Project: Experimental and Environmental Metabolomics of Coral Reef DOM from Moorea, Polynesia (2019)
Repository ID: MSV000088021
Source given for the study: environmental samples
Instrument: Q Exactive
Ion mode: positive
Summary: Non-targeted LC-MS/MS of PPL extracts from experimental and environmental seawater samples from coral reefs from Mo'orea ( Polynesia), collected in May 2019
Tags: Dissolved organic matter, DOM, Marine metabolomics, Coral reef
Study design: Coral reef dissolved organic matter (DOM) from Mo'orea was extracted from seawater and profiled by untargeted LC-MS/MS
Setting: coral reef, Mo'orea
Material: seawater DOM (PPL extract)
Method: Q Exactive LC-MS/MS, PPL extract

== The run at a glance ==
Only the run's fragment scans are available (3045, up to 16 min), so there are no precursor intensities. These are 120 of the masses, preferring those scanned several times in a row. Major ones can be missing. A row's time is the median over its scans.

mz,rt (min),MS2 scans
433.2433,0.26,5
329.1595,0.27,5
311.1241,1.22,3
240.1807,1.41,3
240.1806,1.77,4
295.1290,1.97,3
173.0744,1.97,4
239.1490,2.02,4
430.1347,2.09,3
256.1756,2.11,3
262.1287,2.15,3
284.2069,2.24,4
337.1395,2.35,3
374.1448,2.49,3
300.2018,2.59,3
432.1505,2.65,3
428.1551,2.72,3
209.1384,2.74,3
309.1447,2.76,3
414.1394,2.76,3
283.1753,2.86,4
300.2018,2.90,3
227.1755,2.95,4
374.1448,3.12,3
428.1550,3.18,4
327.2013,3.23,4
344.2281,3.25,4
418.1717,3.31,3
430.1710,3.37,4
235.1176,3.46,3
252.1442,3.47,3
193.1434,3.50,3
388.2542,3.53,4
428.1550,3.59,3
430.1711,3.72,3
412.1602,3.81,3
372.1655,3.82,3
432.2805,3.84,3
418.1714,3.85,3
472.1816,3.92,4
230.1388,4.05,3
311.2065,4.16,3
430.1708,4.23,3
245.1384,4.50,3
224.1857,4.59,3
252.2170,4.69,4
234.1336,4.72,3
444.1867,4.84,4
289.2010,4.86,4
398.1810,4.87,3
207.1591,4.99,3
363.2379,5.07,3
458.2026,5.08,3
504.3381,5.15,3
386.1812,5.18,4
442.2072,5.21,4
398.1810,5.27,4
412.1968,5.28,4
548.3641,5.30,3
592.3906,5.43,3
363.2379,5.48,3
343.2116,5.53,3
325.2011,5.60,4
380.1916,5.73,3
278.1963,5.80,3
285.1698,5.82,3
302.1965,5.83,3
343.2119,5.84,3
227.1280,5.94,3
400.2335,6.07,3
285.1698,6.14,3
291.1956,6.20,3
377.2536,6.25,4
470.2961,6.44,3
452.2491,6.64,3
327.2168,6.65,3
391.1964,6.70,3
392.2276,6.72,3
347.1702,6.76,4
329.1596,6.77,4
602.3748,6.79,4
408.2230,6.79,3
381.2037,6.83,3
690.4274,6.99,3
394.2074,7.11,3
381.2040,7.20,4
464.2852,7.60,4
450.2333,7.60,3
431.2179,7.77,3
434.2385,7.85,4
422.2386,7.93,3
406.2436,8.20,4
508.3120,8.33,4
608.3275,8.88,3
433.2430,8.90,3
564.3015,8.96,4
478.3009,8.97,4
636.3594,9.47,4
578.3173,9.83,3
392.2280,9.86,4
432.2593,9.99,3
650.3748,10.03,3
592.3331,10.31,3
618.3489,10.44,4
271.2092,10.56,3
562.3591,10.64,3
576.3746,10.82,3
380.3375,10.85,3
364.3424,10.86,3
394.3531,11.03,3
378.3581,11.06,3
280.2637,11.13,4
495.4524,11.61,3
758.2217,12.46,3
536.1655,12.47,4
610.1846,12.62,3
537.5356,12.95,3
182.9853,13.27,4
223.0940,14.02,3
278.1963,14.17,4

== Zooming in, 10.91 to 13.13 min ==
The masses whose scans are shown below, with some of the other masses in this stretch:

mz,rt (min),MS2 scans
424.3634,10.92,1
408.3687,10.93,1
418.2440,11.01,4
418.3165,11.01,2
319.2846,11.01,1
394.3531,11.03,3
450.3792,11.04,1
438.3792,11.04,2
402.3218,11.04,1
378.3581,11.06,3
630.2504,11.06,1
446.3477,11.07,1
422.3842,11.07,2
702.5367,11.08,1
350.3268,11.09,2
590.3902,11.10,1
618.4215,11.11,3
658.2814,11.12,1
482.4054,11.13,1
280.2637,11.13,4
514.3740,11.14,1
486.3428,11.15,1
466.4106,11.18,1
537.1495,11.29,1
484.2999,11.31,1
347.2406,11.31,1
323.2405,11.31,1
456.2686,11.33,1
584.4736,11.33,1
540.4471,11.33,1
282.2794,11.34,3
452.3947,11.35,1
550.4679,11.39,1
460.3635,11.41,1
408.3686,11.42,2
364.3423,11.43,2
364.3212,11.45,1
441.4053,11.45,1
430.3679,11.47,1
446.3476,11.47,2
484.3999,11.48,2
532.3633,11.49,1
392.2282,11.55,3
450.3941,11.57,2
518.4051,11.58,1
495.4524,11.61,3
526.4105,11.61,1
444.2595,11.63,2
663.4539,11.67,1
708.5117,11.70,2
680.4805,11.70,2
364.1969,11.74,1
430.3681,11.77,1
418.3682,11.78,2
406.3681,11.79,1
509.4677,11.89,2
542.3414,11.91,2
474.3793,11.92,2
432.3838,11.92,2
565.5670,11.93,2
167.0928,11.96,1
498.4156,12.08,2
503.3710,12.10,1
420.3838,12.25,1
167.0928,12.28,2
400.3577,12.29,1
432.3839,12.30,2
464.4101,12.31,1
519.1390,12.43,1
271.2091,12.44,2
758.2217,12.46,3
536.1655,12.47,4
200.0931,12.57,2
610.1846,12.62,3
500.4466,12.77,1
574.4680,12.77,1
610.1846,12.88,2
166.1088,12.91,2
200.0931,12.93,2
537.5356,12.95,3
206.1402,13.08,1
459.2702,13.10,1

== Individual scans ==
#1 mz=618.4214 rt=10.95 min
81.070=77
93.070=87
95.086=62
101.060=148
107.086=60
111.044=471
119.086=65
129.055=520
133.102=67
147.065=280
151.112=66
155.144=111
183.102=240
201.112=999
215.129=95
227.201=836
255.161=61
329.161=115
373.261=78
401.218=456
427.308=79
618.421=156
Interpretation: Ion formula probably C32H60NO10+. Estimated probability 0.59.
Peak formulas, by exact mass: 618.421 = C32H60NO10+ (precursor) | 401.218 = C20H33O8+ | 329.161 = C16H25O7+ | 227.201 = C14H27O2+ | 201.112 = C10H17O4+ | 183.102 = C10H15O3+ | 155.144 = C10H19O+ | 151.112 = C10H15O+ | 133.102 = C10H13+ | 119.086 = C9H11+ | 111.044 = C6H7O2+ | 107.086 = C8H11+ | 101.060 = C5H9O2+ | 95.086 = C7H11+ | 93.070 = C7H9+ | 81.070 = C6H9+

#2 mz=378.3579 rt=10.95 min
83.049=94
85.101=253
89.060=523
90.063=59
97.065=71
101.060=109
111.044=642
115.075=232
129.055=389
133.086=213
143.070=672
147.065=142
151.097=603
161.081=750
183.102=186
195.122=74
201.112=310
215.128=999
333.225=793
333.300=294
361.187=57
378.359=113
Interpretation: Ion formula probably C21H48NO4+.

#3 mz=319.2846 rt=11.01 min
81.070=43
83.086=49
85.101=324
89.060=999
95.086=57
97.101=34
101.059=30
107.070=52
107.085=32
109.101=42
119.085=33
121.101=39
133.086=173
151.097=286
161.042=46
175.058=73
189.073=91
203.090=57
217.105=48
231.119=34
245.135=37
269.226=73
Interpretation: [M+H]+ of C18H38O4; probably Triethylene Glycol Monododecyl Ether, CCCCCCCCCCCCOCCOCCOCCO or a near isomer. Estimated probability 0.76. Class: Organooxygen compounds.
Peak formulas, by exact mass: 151.097 = C6H15O4+ (C12H24 lost) | 109.101 = C8H13+ | 107.070 = C4H11O3+ | 95.086 = C7H11+ | 85.101 = C6H13+ | 83.086 = C6H11+ | 81.070 = C6H9+

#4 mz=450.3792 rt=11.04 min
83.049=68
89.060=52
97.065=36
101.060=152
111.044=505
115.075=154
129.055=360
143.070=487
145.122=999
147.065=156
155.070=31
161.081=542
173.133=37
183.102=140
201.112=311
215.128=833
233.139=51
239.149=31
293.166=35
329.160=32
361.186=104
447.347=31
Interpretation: Ion formula probably C24H52NO6+. A better scan would help confirm this. Estimated probability 0.66.
Peak formulas, by exact mass: 233.139 = C11H21O5+ | 215.128 = C11H19O4+ | 201.112 = C10H17O4+ | 183.102 = C10H15O3+ | 161.081 = C7H13O4+ | 145.122 = C8H17O2+ | 143.070 = C7H11O3+ | 115.075 = C6H11O2+ | 111.044 = C6H7O2+ | 101.060 = C5H9O2+ | 83.049 = C5H7O+

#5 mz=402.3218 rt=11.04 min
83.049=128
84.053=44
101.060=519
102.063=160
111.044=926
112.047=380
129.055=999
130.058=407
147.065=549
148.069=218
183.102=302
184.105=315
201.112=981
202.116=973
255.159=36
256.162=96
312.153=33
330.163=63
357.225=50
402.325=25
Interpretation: Ion formula probably C22H44NO5+. Another ion of the same compound would help confirm this. Estimated probability 0.88.
Peak formulas, by exact mass: 402.325 = C22H44NO5+ (precursor) | 201.112 = C10H17O4+ | 183.102 = C10H15O3+ | 111.044 = C6H7O2+ | 101.060 = C5H9O2+ | 83.049 = C5H7O+

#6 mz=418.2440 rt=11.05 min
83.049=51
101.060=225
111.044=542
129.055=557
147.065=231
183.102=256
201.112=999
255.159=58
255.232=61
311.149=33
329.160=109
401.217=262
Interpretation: Level 3: C20H32O8 | [M+NH4]+ | (AA-BD)2 cylic or isomer | O=C1CCCCC(=O)OCCCCOC(=O)CCCCC(=O)OCCCCO1.
Peak formulas, by exact mass: 401.217 = C20H33O8+ (NH3 lost) | 255.159 = C14H23O4+ (C6H13NO4 lost) | 201.112 = C10H17O4+ | 183.102 = C10H15O3+ | 111.044 = C6H7O2+ | 101.060 = C5H9O2+ | 83.049 = C5H7O+

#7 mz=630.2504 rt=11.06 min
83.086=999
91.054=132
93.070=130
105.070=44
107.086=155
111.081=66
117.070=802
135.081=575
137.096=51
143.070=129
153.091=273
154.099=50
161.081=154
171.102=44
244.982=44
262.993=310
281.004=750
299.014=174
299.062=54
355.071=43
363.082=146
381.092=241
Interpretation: Tentative formulas, best first: C27H40N3O14+ 0.61. If C27H40N3O14+: assigned product ions: 381.092 C16H17N2O9+, 363.082 C16H15N2O8+, 299.062 C9H15O11+, 299.014 C10H7N2O9+, 171.102 C9H15O3+, 161.081 C7H13O4+, 153.091 C9H13O2+, 143.070 C7H11O3+, 137.096 C9H13O+, 135.081 C9H11O+, 117.070 C9H9+, 111.081 C7H11O+, 107.086 C8H11+, 105.070 C8H9+, 93.070 C7H9+, 91.054 C7H7+, 83.086 C6H11+.

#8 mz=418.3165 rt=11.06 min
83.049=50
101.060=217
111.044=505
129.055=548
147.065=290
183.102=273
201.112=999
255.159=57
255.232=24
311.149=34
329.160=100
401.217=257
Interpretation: C22H44NO6+; most likely C22H40O6 as [M+NH4]+. No structure assigned. Estimated probability 0.80. Class: Fatty Acyls.
Peak formulas, by exact mass: 201.112 = C10H17O4+ | 183.102 = C10H15O3+ | 111.044 = C6H7O2+ | 101.060 = C5H9O2+ | 83.049 = C5H7O+

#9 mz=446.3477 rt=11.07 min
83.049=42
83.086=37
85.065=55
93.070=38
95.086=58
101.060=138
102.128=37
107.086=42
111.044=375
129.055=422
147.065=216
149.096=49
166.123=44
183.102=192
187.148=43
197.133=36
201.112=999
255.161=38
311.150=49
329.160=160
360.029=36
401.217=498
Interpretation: C24H48NO6+; most likely C24H44O6 as [M+NH4]+. No structure assigned. Estimated probability 0.84.
Peak formulas, by exact mass: 201.112 = C10H17O4+ | 187.148 = C14H19+ | 183.102 = C10H15O3+ | 166.123 = C10H16NO+ | 149.096 = C10H13O+ | 111.044 = C6H7O2+ | 107.086 = C8H11+ | 101.060 = C5H9O2+ | 95.086 = C7H11+ | 85.065 = C5H9O+ | 83.049 = C5H7O+

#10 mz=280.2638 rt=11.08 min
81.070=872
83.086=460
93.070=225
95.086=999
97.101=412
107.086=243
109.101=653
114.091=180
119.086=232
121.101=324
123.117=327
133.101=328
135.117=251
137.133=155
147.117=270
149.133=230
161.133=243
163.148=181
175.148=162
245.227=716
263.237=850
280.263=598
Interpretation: The ion is C18H34NO+. Estimated probability 0.99. Class: Fatty Acyls.
Peak formulas, by exact mass: 280.263 = C18H34NO+ (precursor) | 263.237 = C18H31O+ (NH3 lost) | 245.227 = C18H29+ (H2O + NH3 lost) | 163.148 = C12H19+ (C6H15NO lost) | 149.133 = C11H17+ (C7H17NO lost) | 147.117 = C11H15+ | 137.133 = C10H17+ (C8H17NO lost) | 135.117 = C10H15+ (C8H19NO lost) | 133.101 = C10H13+ | 123.117 = C9H15+ (C9H19NO lost) | 121.101 = C9H13+ (C9H21NO lost) | 119.086 = C9H11+ | 114.091 = C6H12NO+ (C12H22 lost) | 109.101 = C8H13+ (C10H21NO lost) | 107.086 = C8H11+ (C10H23NO lost) | 97.101 = C7H13+ (C11H21NO lost) | 95.086 = C7H11+ (C11H23NO lost) | 93.070 = C7H9+ (C11H25NO lost) | 83.086 = C6H11+ (C12H23NO lost) | 81.070 = C6H9+ (C12H25NO lost)

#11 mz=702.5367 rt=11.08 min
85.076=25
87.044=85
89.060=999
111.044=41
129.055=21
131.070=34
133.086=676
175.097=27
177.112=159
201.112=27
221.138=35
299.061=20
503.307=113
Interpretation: Ion formula probably C35H76NO12+. Estimated probability 0.58.
Structure candidates for C35H72O12 [M+NH4]+, most likely first: CCCCCCCCCCCCCOCCOCCOCCOCCOCCOCCOCCOCCOCCOCCOCCO: 0.41 | not listed: 0.59
Peak formulas, by exact mass: 503.307 = C22H47O12+ (C13H29N lost) | 177.112 = C8H17O4+ | 133.086 = C6H13O3+ | 111.044 = C6H7O2+ | 89.060 = C4H9O2+ | 87.044 = C4H7O2+

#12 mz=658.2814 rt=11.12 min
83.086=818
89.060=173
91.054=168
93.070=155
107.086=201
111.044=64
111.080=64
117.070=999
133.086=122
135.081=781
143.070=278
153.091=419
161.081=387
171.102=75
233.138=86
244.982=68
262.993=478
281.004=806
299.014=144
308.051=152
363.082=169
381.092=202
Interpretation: Tentative formulas, best first: C25H50NNaO15P+ 0.15. By mass alone: 171.102 C9H15O3+, 161.081 C7H13O4+, 153.091 C9H13O2+, 143.070 C7H11O3+, 135.081 C9H11O+, 133.086 C6H13O3+, 117.070 C9H9+, 111.080 C7H11O+, 111.044 C6H7O2+, 107.086 C8H11+, 93.070 C7H9+, 91.054 C7H7+, 89.060 C4H9O2+, 83.086 C6H11+. Commonly read as 91.054 (benzyl or tropylium), 89.060 (polyethylene glycol unit), though other structures fit.

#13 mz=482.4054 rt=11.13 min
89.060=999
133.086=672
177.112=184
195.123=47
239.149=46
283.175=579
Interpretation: C25H56NO7+; most likely C25H52O7 as [M+NH4]+. No structure assigned. Estimated probability 0.89. Class: Organooxygen compounds.
Structure candidates for C25H52O7 [M+NH4]+, most likely first: CCCCCCCCCCCCCOCCOCCOCCOCCOCCOCCO: 0.27 | CCCCCCCCCCCC(C)OCCOCCOCCOCCOCCOCCO (in silico): 0.08 | not listed: 0.65
Peak formulas, by exact mass: 283.175 = C12H27O7+ (C13H29N lost) | 239.149 = C10H23O6+ | 195.123 = C8H19O5+

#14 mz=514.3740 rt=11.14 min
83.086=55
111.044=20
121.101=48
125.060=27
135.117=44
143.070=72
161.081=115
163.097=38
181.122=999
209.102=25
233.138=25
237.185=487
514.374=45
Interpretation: Ion formula probably C28H52NO7+. Estimated probability 0.83.
Peak formulas, by exact mass: 514.374 = C28H52NO7+ (precursor) | 237.185 = C15H25O2+ | 181.122 = C11H17O2+ | 161.081 = C7H13O4+ | 143.070 = C7H11O3+ | 135.117 = C10H15+ | 121.101 = C9H13+ | 83.086 = C6H11+

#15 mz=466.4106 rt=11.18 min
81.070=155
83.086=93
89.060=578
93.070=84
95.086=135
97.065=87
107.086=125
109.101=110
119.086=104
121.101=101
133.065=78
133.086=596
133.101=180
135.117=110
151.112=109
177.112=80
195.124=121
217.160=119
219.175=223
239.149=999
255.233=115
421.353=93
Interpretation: C25H56NO6+; most likely C25H52O6 as [M+NH4]+. No structure assigned. Estimated probability 0.83.
Structure candidates for C25H52O6 [M+NH4]+, most likely first: CCCCCCCCCCCCCCCOCCOCCOCCOCCOCCO: 0.21 | CCCCCCCCCCCCCC(C)OCCOCCOCCOCCOCCO (in silico): 0.04 | not listed: 0.75
Peak formulas, by exact mass: 421.353 = C23H49O6+ (C2H7N lost) | 255.233 = C16H31O2+ | 239.149 = C10H23O6+ | 219.175 = C15H23O+ | 195.124 = C8H19O5+ | 151.112 = C10H15O+ | 135.117 = C10H15+ | 133.101 = C10H13+ | 133.065 = C9H9O+ | 121.101 = C9H13+ | 119.086 = C9H11+ | 109.101 = C8H13+ | 107.086 = C8H11+ | 97.065 = C6H9O+ | 95.086 = C7H11+ | 93.070 = C7H9+ | 83.086 = C6H11+ | 81.070 = C6H9+

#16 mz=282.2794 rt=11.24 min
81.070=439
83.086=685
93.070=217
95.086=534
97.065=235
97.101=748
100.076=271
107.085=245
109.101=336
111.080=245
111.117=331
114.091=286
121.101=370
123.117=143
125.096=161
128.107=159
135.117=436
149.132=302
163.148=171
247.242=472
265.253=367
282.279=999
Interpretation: A weak lead: FA 18:1 amide, C18H35NO, [M+H]+. Estimated probability 0.64.
Peak formulas, by exact mass: 282.279 = C18H36NO+ (precursor) | 265.253 = C18H33O+ (NH3 lost) | 247.242 = C18H31+ (H2O + NH3 lost) | 149.132 = C11H17+ | 135.117 = C10H15+ | 128.107 = C7H14NO+ (C11H22 lost) | 125.096 = C8H13O+ (C10H23N lost) | 123.117 = C9H15+ (C9H21NO lost) | 121.101 = C9H13+ | 114.091 = C6H12NO+ (C12H24 lost) | 111.117 = C8H15+ (C10H21NO lost) | 111.080 = C7H11O+ (C11H25N lost) | 109.101 = C8H13+ (C10H23NO lost) | 107.085 = C8H11+ | 100.076 = C5H10NO+ (C13H26 lost) | 97.101 = C7H13+ (C11H23NO lost) | 97.065 = C6H9O+ (C12H27N lost) | 95.086 = C7H11+ (C11H25NO lost) | 93.070 = C7H9+ | 83.086 = C6H11+ (C12H25NO lost) | 81.070 = C6H9+

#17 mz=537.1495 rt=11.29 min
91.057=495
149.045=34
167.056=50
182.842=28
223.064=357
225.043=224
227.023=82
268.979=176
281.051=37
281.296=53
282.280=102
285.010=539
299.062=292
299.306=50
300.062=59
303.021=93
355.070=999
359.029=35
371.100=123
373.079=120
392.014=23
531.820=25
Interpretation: Likely siloxane background ion. Estimated probability 0.95.

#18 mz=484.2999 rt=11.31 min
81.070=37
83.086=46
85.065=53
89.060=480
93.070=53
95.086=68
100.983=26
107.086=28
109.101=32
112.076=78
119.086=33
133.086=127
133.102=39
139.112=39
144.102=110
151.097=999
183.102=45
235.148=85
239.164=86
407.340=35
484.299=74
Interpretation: By mass alone: 151.097 C6H15O4+, 144.102 C7H14NO2+, 133.086 C6H13O3+, 112.076 C6H10NO+, 95.086 C7H11+, 93.070 C7H9+, 89.060 C4H9O2+, 85.065 C5H9O+. Commonly read as 89.060 (polyethylene glycol unit), though other structures fit.

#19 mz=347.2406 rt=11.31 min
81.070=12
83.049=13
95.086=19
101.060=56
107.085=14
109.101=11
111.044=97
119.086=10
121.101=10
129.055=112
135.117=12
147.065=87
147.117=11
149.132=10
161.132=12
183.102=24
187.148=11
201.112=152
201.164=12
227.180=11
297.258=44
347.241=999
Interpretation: Probably not a sample metabolite as such: magnesium adduct ion, MgC18H36O3Na+. Estimated probability 0.65.

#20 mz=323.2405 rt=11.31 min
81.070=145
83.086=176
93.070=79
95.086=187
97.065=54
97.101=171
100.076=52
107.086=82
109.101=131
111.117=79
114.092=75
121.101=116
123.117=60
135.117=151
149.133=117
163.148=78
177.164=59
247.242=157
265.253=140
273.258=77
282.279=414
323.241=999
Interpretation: By mass alone: 163.148 C12H19+, 149.133 C11H17+, 135.117 C10H15+, 123.117 C9H15+, 121.101 C9H13+, 114.092 C6H12NO+, 111.117 C8H15+, 109.101 C8H13+, 107.086 C8H11+, 100.076 C5H10NO+, 97.101 C7H13+, 97.065 C6H9O+, 95.086 C7H11+, 93.070 C7H9+, 83.086 C6H11+, 81.070 C6H9+.

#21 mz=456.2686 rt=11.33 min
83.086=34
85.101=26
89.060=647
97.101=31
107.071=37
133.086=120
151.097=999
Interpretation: By mass alone: 151.097 C6H15O4+, 133.086 C6H13O3+, 89.060 C4H9O2+. Commonly read as 89.060 (polyethylene glycol unit), though other structures fit.

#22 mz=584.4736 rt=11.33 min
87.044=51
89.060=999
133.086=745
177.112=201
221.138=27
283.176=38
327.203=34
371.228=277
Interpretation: [M+NH4]+ of C30H62O9; a weak lead is CCCCCCCCCCCCCCOCCOCCOCCOCCOCCOCCOCCOCCO or something close to it. Estimated probability 0.60. Class: Organooxygen compounds.
Peak formulas, by exact mass: 371.228 = C16H35O9+ | 177.112 = C8H17O4+ | 133.086 = C6H13O3+ | 89.060 = C4H9O2+ | 87.044 = C4H7O2+

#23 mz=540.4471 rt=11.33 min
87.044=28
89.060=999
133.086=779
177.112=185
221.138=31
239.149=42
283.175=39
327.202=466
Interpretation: [M+NH4]+ of C28H58O8; a weak lead is CCCCCCCCCCCCCCOCCOCCOCCOCCOCCOCCOCCO or something close to it. Estimated probability 0.61. Class: Organooxygen compounds.
Peak formulas, by exact mass: 327.202 = C14H31O8+ | 239.149 = C10H23O6+

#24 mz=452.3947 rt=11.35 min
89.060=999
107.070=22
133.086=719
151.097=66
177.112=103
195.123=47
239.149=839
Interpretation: [M+NH4]+ of C24H50O6; probably CCCCCCCCCCCCCCOCCOCCOCCOCCOCCO or a near isomer. Estimated probability 0.75. Class: Organooxygen compounds.
Peak formulas, by exact mass: 239.149 = C10H23O6+ | 195.123 = C8H19O5+ | 151.097 = C6H15O4+

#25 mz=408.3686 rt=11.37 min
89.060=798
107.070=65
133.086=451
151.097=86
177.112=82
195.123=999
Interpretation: [M+NH4]+ of C22H46O5; a weak lead is 2-[2-[2-(2-tetradecoxyethoxy)ethoxy]ethoxy]ethanol, CCCCCCCCCCCCCCOCCOCCOCCOCCO or something close to it. Estimated probability 0.64. Class: Organooxygen compounds.
Peak formulas, by exact mass: 195.123 = C8H19O5+ | 151.097 = C6H15O4+ | 107.070 = C4H11O3+

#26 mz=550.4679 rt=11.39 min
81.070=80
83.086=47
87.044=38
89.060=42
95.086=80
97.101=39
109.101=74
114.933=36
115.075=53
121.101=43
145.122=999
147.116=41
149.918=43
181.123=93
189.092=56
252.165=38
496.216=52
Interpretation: Ion formula probably C30H64NO7+. Another ion of the same compound would help confirm this. Estimated probability 0.86.
Peak formulas, by exact mass: 181.123 = C11H17O2+ | 147.116 = C11H15+ | 145.122 = C8H17O2+ | 121.101 = C9H13+ | 115.075 = C6H11O2+ | 109.101 = C8H13+ | 95.086 = C7H11+ | 83.086 = C6H11+ | 81.070 = C6H9+

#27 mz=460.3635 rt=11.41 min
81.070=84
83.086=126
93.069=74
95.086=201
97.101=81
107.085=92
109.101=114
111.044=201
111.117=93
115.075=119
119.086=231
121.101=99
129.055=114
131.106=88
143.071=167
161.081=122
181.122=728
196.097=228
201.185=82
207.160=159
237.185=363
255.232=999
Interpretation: Ion formula probably C25H50NO6+. Estimated probability 0.77.
Peak formulas, by exact mass: 255.232 = C16H31O2+ | 237.185 = C15H25O2+ | 207.160 = C10H23O4+ | 201.185 = C12H25O2+ | 196.097 = C10H14NO3+ | 181.122 = C11H17O2+ | 161.081 = C7H13O4+ | 143.071 = C7H11O3+ | 131.106 = C7H15O2+ | 121.101 = C9H13+ | 119.086 = C9H11+ | 115.075 = C6H11O2+ | 111.117 = C8H15+ | 111.044 = C6H7O2+ | 109.101 = C8H13+ | 107.085 = C8H11+ | 97.101 = C7H13+ | 95.086 = C7H11+ | 93.069 = C7H9+ | 83.086 = C6H11+ | 81.070 = C6H9+

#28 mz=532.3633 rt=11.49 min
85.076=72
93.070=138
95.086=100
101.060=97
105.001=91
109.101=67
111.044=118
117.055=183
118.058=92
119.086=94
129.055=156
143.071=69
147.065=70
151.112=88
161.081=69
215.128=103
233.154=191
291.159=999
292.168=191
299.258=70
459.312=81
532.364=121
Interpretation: Ion formula probably C31H50NO6+. Estimated probability 0.54.
Peak formulas, by exact mass: 532.364 = C31H50NO6+ (precursor) | 459.312 = C28H43O5+ (C3H7NO lost) | 299.258 = C18H35O3+ | 292.168 = C17H24O4+• | 291.159 = C17H23O4+ | 233.154 = C15H21O2+ | 215.128 = C11H19O4+ | 161.081 = C7H13O4+ | 151.112 = C10H15O+ | 143.071 = C7H11O3+ | 119.086 = C9H11+ | 117.055 = C5H9O3+ | 111.044 = C6H7O2+ | 109.101 = C8H13+ | 101.060 = C5H9O2+ | 95.086 = C7H11+ | 93.070 = C7H9+

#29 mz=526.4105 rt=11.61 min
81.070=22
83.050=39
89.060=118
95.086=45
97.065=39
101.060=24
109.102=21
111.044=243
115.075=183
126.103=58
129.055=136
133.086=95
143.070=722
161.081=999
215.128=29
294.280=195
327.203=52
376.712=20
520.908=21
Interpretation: Ion formula probably C30H56NO6+. Another ion of the same compound would help confirm this. Estimated probability 0.89.
Peak formulas, by exact mass: 294.280 = C19H36NO+ | 161.081 = C7H13O4+ | 143.070 = C7H11O3+ | 115.075 = C6H11O2+ | 111.044 = C6H7O2+ | 95.086 = C7H11+

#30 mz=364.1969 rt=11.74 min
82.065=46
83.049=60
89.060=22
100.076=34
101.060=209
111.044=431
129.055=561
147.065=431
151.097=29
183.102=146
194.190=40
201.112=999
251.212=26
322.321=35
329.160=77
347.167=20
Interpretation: [M+NH4]+ of C16H26O8; a weak lead is 6-[4-(5-carboxypentanoyloxy)butoxy]-6-oxohexanoic acid, O=C(O)CCCCC(=O)OCCCCOC(=O)CCCCC(=O)O or something close to it. Estimated probability 0.51. Class: Carboxylic acids and derivatives.
Structure candidates for C16H26O8 [M+NH4]+, most likely first: 6-[4-(5-carboxypentanoyloxy)butoxy]-6-oxohexanoic acid, O=C(O)CCCCC(=O)OCCCCOC(=O)CCCCC(=O)O: 0.37 | 6-[3-(5-carboxypentanoyloxy)butoxy]-6-oxohexanoic acid, CC(CCOC(=O)CCCCC(=O)O)OC(=O)CCCCC(=O)O: 0.15 | not listed: 0.48
Peak formulas, by exact mass: 329.160 = C16H25O7+ (H2O + NH3 lost) | 201.112 = C10H17O4+ (C6H13NO4 lost) | 194.190 = C13H24N+ (C3H6O8 lost) | 183.102 = C10H15O3+ (C6H15NO5 lost) | 111.044 = C6H7O2+ | 101.060 = C5H9O2+ | 83.049 = C5H7O+

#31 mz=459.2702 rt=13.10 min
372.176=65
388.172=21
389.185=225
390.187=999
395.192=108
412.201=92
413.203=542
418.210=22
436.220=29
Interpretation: The ion is C22H39N2O8+. Another ion of the same compound would help confirm this. Some main peaks are unassigned, so the spectrum may be mixed.

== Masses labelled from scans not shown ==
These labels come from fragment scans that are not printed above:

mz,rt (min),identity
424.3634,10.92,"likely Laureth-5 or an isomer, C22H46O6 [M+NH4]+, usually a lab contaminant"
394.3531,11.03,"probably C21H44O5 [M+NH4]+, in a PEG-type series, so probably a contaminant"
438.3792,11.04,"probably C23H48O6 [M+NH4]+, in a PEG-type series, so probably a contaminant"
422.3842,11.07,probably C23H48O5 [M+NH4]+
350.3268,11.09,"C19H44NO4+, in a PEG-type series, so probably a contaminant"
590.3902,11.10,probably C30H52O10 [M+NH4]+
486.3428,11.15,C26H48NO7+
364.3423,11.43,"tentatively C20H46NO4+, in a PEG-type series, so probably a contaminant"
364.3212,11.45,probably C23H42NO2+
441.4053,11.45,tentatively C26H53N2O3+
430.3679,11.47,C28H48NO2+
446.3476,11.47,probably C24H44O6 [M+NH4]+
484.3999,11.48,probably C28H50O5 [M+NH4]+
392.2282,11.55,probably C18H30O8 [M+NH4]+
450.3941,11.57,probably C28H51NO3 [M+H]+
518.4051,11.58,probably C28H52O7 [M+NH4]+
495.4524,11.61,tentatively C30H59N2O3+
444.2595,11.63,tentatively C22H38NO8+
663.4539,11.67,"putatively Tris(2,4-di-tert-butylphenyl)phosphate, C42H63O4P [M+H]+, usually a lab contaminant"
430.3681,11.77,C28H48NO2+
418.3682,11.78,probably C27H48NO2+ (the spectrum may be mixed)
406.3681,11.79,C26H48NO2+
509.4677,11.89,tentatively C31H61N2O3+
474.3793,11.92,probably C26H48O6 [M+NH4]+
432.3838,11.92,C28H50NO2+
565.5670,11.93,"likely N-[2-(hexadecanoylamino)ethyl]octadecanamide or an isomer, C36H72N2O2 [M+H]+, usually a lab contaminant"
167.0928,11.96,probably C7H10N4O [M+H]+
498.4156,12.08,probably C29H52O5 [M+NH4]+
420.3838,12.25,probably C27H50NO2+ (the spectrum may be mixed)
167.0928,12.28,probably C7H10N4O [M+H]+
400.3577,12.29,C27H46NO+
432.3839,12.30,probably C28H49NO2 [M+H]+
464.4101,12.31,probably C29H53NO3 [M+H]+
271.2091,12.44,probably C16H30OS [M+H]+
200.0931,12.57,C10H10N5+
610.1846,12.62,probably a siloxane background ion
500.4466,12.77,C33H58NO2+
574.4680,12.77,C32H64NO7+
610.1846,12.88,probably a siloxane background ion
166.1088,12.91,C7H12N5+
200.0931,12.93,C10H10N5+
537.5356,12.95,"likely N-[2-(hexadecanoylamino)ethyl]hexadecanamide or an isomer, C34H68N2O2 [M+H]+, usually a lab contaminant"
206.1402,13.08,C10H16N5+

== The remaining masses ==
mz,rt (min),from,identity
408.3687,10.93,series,"probably a PEG-type polymer or detergent, one of a series with steps of C2H4O"
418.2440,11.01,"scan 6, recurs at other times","tentatively (AA-BD)2 cylic or an isomer, C20H32O8 [M+NH4]+, usually a lab contaminant (perhaps background, or a peak's tail)"
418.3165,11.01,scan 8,probably C22H40O6 [M+NH4]+
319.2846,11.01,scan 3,"likely Triethylene Glycol Monododecyl Ether or an isomer, C18H38O4 [M+H]+, usually a lab contaminant"
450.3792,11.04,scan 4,tentatively C24H52NO6+
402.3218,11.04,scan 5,tentatively C22H44NO5+
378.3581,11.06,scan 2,tentatively C21H48NO4+
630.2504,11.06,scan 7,unlabelled
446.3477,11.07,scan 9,probably C24H44O6 [M+NH4]+
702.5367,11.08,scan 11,tentatively C35H76NO12+
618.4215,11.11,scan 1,tentatively C32H60NO10+
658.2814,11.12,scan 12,unlabelled
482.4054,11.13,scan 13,"probably C25H52O7 [M+NH4]+, in a PEG-type series, so probably a contaminant"
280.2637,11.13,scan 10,C18H34NO+
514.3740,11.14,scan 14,tentatively C28H52NO7+
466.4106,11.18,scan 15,probably C25H52O6 [M+NH4]+
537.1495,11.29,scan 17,probably a siloxane background ion
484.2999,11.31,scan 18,unlabelled
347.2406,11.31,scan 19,probably a magnesium adduct ion
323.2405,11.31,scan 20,unlabelled
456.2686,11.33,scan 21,unlabelled
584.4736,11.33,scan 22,"tentatively CCCCCCCCCCCCCCOCCOCCOCCOCCOCCOCCOCCOCCO or an isomer, C30H62O9 [M+NH4]+, usually a lab contaminant"
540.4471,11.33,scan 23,"tentatively CCCCCCCCCCCCCCOCCOCCOCCOCCOCCOCCOCCO or an isomer, C28H58O8 [M+NH4]+, usually a lab contaminant"
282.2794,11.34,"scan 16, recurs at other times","tentatively FA 18:1 amide, C18H35NO [M+H]+, usually a lab contaminant (perhaps background, or a peak's tail)"
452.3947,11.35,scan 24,"likely CCCCCCCCCCCCCCOCCOCCOCCOCCOCCO or an isomer, C24H50O6 [M+NH4]+, usually a lab contaminant"
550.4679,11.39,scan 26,tentatively C30H64NO7+
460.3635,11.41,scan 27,tentatively C25H50NO6+
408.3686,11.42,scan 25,"tentatively 2-[2-[2-(2-tetradecoxyethoxy)ethoxy]ethoxy]ethanol or an isomer, C22H46O5 [M+NH4]+, usually a lab contaminant"
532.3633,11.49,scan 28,tentatively C31H50NO6+
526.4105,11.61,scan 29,tentatively C30H56NO6+
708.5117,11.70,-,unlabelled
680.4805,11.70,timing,"probably [M+NH4]+ of the molecule that gives 663.4539 (putatively Tris(2,4-di-tert-butylphenyl)phosphate), usually a lab contaminant"
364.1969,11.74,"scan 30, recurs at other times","tentatively 6-[4-(5-carboxypentanoyloxy)butoxy]-6-oxohexanoic acid or an isomer, C16H26O8 [M+NH4]+, usually a lab contaminant (perhaps background, or a peak's tail)"
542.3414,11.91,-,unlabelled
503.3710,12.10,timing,probably [M+Na]+ of the molecule that gives 498.4156 (C29H52O5)
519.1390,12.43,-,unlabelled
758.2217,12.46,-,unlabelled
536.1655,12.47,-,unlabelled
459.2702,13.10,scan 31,probably C22H39N2O8+ (the spectrum may be mixed)

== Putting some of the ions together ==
- At 11.67 min, 2 masses probably come from one molecule, putatively Tris(2,4-di-tert-butylphenyl)phosphate (C42H63O4P), usually a lab contaminant: 663.4539 [M+H]+ and 680.4805 [M+NH4]+.
- At 12.08 min, 2 masses probably come from one molecule, C29H52O5: 498.4156 [M+NH4]+ and 503.3710 [M+Na]+.